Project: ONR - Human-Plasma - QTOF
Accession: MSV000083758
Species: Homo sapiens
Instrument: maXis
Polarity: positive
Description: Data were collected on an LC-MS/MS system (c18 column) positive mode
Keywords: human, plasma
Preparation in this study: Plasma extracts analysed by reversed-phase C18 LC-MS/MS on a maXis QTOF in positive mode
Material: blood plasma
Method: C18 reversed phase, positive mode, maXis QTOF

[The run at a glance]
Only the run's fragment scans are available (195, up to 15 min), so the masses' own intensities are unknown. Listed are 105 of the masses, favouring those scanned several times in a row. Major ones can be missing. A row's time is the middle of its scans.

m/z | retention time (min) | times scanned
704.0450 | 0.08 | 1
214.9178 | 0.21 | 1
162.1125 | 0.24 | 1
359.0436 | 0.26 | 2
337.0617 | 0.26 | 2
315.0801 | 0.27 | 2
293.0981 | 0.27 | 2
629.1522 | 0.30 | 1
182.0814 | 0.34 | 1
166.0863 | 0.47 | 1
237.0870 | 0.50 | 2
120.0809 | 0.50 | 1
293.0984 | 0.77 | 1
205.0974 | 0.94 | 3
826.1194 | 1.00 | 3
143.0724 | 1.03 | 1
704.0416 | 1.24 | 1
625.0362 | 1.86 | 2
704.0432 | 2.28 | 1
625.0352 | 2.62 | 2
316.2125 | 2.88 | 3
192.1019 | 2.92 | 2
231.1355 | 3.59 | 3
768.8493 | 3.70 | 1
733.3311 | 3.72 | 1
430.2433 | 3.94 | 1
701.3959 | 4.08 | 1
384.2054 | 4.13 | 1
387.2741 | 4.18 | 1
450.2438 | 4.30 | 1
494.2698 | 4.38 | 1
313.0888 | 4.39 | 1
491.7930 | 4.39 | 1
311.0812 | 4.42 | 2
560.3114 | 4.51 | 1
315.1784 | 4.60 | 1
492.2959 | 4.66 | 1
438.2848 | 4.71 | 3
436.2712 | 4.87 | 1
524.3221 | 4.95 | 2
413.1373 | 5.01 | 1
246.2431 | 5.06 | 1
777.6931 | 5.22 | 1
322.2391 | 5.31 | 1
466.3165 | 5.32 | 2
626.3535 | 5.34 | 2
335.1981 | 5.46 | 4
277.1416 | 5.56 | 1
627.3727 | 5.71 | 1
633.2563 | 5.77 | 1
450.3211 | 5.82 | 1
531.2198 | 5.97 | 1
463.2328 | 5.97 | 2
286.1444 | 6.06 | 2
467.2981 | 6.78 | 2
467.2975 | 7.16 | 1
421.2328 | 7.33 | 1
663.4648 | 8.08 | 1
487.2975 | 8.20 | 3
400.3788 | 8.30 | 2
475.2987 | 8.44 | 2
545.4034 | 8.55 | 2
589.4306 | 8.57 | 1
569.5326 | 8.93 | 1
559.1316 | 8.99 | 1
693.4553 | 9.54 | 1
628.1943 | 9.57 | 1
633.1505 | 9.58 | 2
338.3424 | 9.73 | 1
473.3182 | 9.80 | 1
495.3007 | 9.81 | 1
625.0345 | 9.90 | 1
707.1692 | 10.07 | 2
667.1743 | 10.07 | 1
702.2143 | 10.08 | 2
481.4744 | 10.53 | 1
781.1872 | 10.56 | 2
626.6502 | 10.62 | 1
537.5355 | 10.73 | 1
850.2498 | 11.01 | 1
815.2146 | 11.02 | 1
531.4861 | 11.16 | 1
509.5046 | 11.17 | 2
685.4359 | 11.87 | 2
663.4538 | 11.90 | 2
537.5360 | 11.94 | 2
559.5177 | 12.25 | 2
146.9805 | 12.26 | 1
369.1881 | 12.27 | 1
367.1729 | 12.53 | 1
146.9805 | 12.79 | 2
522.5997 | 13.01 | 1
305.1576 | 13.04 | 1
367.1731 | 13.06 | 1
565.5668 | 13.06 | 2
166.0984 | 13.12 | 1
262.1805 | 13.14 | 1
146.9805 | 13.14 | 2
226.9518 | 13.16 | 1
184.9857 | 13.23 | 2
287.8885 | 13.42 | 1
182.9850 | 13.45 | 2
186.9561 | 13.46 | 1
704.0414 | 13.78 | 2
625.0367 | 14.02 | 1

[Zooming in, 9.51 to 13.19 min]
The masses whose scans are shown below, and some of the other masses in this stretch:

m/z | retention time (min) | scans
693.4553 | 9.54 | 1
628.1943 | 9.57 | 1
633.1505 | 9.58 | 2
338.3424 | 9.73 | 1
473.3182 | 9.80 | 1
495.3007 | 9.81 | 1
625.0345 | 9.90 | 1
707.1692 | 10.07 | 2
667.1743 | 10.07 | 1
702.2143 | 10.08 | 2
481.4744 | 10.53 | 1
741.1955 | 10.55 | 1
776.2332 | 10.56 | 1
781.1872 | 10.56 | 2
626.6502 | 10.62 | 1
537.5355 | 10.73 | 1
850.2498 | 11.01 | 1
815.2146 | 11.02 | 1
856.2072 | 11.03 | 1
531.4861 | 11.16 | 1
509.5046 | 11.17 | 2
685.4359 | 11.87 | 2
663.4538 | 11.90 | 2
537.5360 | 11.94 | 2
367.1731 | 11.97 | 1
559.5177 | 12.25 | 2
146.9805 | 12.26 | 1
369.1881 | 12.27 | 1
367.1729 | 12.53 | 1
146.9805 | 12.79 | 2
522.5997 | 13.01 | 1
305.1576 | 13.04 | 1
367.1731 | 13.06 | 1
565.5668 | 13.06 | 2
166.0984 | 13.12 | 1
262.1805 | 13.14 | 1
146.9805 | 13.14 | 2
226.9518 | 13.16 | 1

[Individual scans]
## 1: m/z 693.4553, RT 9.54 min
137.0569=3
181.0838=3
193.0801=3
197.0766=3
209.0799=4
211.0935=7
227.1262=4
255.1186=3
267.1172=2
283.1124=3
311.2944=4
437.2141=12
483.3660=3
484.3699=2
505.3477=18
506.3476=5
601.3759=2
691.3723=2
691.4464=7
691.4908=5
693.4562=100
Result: Ion formula C37H66NaO10+; adduct and structure open. A better scan would help confirm this.

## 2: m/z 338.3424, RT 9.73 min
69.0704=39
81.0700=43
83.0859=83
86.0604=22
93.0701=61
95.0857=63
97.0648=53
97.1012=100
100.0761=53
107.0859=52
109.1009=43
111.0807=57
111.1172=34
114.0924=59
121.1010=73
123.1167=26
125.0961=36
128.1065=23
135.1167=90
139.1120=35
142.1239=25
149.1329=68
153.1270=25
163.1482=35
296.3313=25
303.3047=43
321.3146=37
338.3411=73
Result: Ion C22H44NO+, likely [M+H]+ of C22H43NO; structure open. Likely class: Fatty Acyls.
Annotated peaks: 69.0704 C5H9+; 81.0700 C6H9+; 83.0859 C6H11+; 86.0604 C4H8NO+; 93.0701 C7H9+; 95.0857 C7H11+; 97.0648 C6H9O+; 97.1012 C7H13+; 100.0761 C5H10NO+; 107.0859 C8H11+; 109.1009 C8H13+; 111.0807 C7H11O+; 111.1172 C8H15+; 114.0924 C6H12NO+; 121.1010 C9H13+; 123.1167 C9H15+; 125.0961 C8H13O+; 128.1065 C7H14NO+; 135.1167 C10H15+; 139.1120 C9H15O+ loss of C13H29N; 149.1329 C11H17+; 153.1270 C10H17O+ loss of C12H27N; 163.1482 C12H19+; 296.3313 C20H42N+ loss of C2H2O; 303.3047 C22H39+ loss of H2O + NH3; 321.3146 C22H41O+ loss of NH3; 338.3411 precursor

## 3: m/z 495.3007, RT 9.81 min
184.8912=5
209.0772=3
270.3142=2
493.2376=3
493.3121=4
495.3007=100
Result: Ion formula probably C33H39N2O2+. A better scan would help confirm this.

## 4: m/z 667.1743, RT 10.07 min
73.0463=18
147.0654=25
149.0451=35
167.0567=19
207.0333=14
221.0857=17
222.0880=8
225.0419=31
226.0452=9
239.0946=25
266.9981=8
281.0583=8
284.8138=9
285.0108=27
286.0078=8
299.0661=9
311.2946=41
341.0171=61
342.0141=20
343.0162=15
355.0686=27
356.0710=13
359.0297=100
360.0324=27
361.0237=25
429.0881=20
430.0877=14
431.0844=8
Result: Reads as siloxane background ion.

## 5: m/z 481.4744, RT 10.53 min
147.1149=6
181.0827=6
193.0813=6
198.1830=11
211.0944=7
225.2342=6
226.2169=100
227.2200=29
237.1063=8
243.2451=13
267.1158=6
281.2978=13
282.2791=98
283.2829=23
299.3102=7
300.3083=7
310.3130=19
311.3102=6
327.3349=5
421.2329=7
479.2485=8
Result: Candidate ion formulas, none certain: C30H61N2O2+ 0.13.

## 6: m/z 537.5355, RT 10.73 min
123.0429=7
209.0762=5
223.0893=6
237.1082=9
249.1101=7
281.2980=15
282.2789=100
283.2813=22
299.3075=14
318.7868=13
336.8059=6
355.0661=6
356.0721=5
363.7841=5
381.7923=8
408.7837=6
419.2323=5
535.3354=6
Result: Tentatively N-[2-(hexadecanoylamino)ethyl]hexadecanamide, CCCCCCCCCCCCCCCC(=O)NCCNC(=O)CCCCCCCCCCCCCCC or a related isomer (C34H68N2O2, [M+H]+). Likely class: Fatty Acyls.
Annotated peaks: 282.2789 C18H36NO+

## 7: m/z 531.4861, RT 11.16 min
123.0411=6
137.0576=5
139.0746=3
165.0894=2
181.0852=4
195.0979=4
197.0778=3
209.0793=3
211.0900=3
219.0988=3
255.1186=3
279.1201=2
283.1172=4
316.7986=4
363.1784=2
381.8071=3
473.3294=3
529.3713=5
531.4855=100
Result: Ion formula C32H64N2NaO2+; adduct and structure open. This ion alone may not settle the call.

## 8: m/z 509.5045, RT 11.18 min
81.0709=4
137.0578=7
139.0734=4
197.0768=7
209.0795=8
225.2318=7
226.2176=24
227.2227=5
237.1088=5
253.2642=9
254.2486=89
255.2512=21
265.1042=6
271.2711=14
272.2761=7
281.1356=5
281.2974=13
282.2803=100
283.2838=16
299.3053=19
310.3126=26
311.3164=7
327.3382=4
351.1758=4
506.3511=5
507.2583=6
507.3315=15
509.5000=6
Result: Ion C32H65N2O2+, likely [M+H]+ of C32H64N2O2; structure open. A better scan would help confirm this.
Annotated peaks: 81.0709 C6H9+; 226.2176 C14H28NO+; 253.2642 C16H33N2+; 254.2486 C16H32NO+; 282.2803 C18H36NO+; 299.3053 C18H39N2O+; 327.3382 C20H43N2O+ loss of C12H22O; 509.5000 precursor

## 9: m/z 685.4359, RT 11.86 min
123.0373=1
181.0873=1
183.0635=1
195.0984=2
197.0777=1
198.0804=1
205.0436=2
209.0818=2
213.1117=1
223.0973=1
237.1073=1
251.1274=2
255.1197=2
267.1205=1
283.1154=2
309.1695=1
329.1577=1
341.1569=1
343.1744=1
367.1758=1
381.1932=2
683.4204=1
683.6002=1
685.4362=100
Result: Ion formula C42H63NaO4P+; adduct and structure open. This ion alone may not settle the call.

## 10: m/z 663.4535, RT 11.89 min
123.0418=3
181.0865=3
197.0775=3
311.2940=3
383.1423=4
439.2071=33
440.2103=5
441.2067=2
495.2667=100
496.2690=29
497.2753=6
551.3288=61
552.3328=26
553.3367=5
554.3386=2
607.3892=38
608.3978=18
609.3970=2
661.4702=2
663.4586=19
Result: [M+H]+, C42H63O4P, CC(C)(C)c1ccc(OP(=O)(Oc2ccc(C(C)(C)C)cc2C(C)(C)C)Oc2ccc(C(C)(C)C)cc2C(C)(C)C)c(C(C)(C)C)c1, Tris(2,4-di-tert-butylphenyl)phosphate [level 2]. Class: Organic phosphoric acids and derivatives.
Annotated peaks: 383.1423 C22H24O4P+; 495.2667 C30H40O4P+ loss of C12H24; 551.3288 C34H48O4P+ loss of C8H16; 608.3978 C38H57O4P+•; 663.4586 precursor

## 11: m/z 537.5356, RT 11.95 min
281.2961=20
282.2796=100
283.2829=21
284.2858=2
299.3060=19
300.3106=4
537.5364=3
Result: Tentatively N-[2-(hexadecanoylamino)ethyl]hexadecanamide, CCCCCCCCCCCCCCCC(=O)NCCNC(=O)CCCCCCCCCCCCCCC or a related isomer (C34H68N2O2, [M+H]+). Likely class: Fatty Acyls.
Annotated peaks: 281.2961 C18H37N2+; 282.2796 C18H36NO+; 299.3060 C18H39N2O+; 537.5364 precursor

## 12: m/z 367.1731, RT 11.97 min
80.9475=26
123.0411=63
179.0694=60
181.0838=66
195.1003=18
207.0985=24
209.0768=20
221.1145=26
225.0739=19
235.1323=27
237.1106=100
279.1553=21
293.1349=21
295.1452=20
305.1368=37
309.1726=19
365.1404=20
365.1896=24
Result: Ion formula probably C17H28NaO7+. The call may need more than this one scan.
Annotated peaks: 123.0411 C5H8NaO2+; 181.0838 C8H14NaO3+ loss of C9H14O4; 195.1003 C9H16NaO3+ loss of C8H12O4; 207.0985 C10H16NaO3+ loss of C7H12O4; 221.1145 C11H18NaO3+ loss of C6H10O4; 225.0739 C9H14NaO5+ loss of C8H14O2; 235.1323 C14H19O3+; 237.1106 C11H18NaO4+ loss of C6H10O3; 305.1368 C15H22NaO5+ loss of C2H6O2

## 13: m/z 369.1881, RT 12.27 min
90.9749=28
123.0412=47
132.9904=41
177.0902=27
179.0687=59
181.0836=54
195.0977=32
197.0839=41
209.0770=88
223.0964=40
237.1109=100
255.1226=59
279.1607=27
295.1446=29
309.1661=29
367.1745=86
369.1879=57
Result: Ion formula probably C17H30NaO7+. A better scan would help confirm this.

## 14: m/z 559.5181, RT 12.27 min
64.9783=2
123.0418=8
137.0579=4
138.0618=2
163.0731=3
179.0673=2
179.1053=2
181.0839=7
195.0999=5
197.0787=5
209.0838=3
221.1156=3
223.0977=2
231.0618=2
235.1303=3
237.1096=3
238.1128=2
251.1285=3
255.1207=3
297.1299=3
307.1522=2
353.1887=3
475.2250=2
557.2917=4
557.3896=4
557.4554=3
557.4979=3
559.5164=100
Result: Ion formula probably C34H68N2NaO2+. This ion alone may not settle the call.

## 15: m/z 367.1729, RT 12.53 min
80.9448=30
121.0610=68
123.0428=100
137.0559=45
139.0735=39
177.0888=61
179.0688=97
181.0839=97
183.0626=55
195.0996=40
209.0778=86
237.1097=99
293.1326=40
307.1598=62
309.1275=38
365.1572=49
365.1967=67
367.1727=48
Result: Ion C17H28NaO7+, likely [M+Na]+ of C17H28O7; structure open. A better scan would help confirm this.
Annotated peaks: 123.0428 C5H8NaO2+; 139.0735 C6H12NaO2+; 177.0888 C9H14NaO2+ loss of C8H14O5; 179.0688 C8H12NaO3+ loss of C9H16O4; 181.0839 C8H14NaO3+ loss of C9H14O4; 183.0626 C7H12NaO4+ loss of C10H16O3; 195.0996 C9H16NaO3+ loss of C8H12O4; 209.0778 C9H14NaO4+ loss of C8H14O3; 237.1097 C11H18NaO4+ loss of C6H10O3; 367.1727 precursor

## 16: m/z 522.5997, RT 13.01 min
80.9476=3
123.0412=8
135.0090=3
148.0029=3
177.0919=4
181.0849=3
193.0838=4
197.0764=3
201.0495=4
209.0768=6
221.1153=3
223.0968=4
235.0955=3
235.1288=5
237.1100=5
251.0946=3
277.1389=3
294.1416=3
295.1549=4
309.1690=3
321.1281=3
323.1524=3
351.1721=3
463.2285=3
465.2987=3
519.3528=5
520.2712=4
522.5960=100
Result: Ion formula probably C36H76N+. A better scan would help confirm this.

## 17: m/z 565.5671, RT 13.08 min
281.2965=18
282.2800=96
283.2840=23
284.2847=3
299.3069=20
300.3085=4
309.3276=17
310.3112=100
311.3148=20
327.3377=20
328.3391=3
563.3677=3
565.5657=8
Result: Likely N-[2-(hexadecanoylamino)ethyl]octadecanamide, CCCCCCCCCCCCCCCCCC(=O)NCCNC(=O)CCCCCCCCCCCCCCC or a close isomer (C36H72N2O2, [M+H]+). Likely class: Fatty Acyls.
Annotated peaks: 281.2965 C18H37N2+; 282.2800 C18H36NO+; 299.3069 C18H39N2O+; 309.3276 C20H41N2+; 310.3112 C20H40NO+; 327.3377 C20H43N2O+; 565.5657 precursor

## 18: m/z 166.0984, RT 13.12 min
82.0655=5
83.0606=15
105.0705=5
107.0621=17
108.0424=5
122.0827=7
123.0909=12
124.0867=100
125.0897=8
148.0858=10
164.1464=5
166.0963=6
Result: Ion C8H12N3O+, likely [M+H]+ of C8H11N3O; structure open. A better scan would help confirm this.
Annotated peaks: 82.0655 C5H8N+ loss of C3H4N2O; 83.0606 C4H7N2+ loss of C4H5NO; 123.0909 C7H11N2+ loss of HNCO; 124.0867 C6H10N3+ loss of C2H2O; 166.0963 precursor

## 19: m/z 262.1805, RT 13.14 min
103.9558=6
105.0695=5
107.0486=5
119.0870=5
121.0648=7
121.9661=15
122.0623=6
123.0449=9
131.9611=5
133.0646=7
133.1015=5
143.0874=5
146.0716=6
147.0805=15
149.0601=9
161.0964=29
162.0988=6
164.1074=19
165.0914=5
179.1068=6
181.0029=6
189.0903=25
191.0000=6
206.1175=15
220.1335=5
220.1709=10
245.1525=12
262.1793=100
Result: Ion formula C16H24NO2+; adduct and structure open.
Annotated peaks: 105.0695 C8H9+ loss of C8H15NO2; 107.0486 C7H7O+ loss of C9H17NO; 121.0648 C8H9O+ loss of C8H15NO; 123.0449 C7H7O2+ loss of C9H17N; 133.0646 C9H9O+ loss of C7H15NO; 133.1015 C10H13+ loss of C6H11NO2; 147.0805 C10H11O+ loss of C6H13NO; 149.0601 C9H9O2+ loss of C7H15N; 161.0964 C11H13O+ loss of C5H11NO; 164.1074 C10H14NO+ loss of C6H10O; 165.0914 C10H13O2+ loss of C6H11N; 179.1068 C11H15O2+ loss of C5H9N; 206.1175 C12H16NO2+ loss of C4H8; 220.1335 C13H18NO2+ loss of C3H6; 262.1793 precursor

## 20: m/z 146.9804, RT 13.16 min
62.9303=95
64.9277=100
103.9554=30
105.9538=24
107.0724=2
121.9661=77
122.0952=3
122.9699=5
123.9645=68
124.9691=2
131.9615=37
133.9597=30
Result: Reads as inorganic or metal-containing ion.

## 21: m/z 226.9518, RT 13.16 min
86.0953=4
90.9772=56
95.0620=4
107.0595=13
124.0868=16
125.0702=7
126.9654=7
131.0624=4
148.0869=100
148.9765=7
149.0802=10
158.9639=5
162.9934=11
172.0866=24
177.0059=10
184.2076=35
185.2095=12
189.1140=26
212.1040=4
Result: Reads as salt cluster ion. A better scan would help confirm this.

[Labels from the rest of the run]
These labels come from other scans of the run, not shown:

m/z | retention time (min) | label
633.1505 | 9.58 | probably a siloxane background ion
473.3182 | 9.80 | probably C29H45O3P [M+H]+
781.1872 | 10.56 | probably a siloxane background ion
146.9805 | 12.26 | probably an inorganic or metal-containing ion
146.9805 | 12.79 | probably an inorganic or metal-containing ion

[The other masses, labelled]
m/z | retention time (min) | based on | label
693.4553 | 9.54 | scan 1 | probably C37H66NaO10+
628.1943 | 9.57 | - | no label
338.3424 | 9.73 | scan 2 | probably C22H43NO [M+H]+
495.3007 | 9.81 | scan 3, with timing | tentatively C33H39N2O2+, though it may just be [M+Na]+ of the molecule that gives 473.3182 (C29H45O3P)
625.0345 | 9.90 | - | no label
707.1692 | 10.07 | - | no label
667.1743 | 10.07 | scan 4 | probably a siloxane background ion
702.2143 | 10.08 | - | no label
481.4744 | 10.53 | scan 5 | no label
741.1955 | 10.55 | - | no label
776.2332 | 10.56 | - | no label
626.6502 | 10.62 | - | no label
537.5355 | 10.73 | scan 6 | tentatively N-[2-(hexadecanoylamino)ethyl]hexadecanamide or an isomer, C34H68N2O2 [M+H]+, usually a lab contaminant
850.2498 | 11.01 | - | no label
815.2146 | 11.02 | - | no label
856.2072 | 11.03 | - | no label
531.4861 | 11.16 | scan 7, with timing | probably [M+Na]+ of the molecule that gives 509.5046 (C32H64N2O2)
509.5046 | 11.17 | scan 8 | probably C32H64N2O2 [M+H]+
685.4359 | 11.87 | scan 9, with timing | probably [M+Na]+ of the molecule that gives 663.4538 (putatively Tris(2,4-di-tert-butylphenyl)phosphate), usually a lab contaminant
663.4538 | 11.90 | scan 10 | putatively Tris(2,4-di-tert-butylphenyl)phosphate, C42H63O4P [M+H]+, usually a lab contaminant
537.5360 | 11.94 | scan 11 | tentatively N-[2-(hexadecanoylamino)ethyl]hexadecanamide or an isomer, C34H68N2O2 [M+H]+, usually a lab contaminant
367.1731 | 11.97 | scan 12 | tentatively C17H28NaO7+
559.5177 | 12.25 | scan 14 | tentatively C34H68N2NaO2+
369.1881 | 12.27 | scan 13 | tentatively C17H30NaO7+
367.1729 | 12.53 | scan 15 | probably C17H28O7 [M+Na]+
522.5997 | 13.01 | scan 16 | tentatively C36H76N+
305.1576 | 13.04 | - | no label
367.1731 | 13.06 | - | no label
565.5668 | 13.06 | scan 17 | likely N-[2-(hexadecanoylamino)ethyl]octadecanamide or an isomer, C36H72N2O2 [M+H]+, usually a lab contaminant
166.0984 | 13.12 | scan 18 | probably C8H11N3O [M+H]+
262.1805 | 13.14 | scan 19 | C16H24NO2+
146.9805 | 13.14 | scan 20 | probably an inorganic or metal-containing ion
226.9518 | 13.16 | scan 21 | probably a salt cluster ion

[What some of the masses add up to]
- At 11.17 min, 2 masses probably come from one molecule, C32H64N2O2: 509.5046 [M+H]+ and 531.4861 [M+Na]+.
- At 11.90 min, 2 masses probably come from one molecule, putatively Tris(2,4-di-tert-butylphenyl)phosphate (C42H63O4P), usually a lab contaminant: 663.4538 [M+H]+ and 685.4359 [M+Na]+.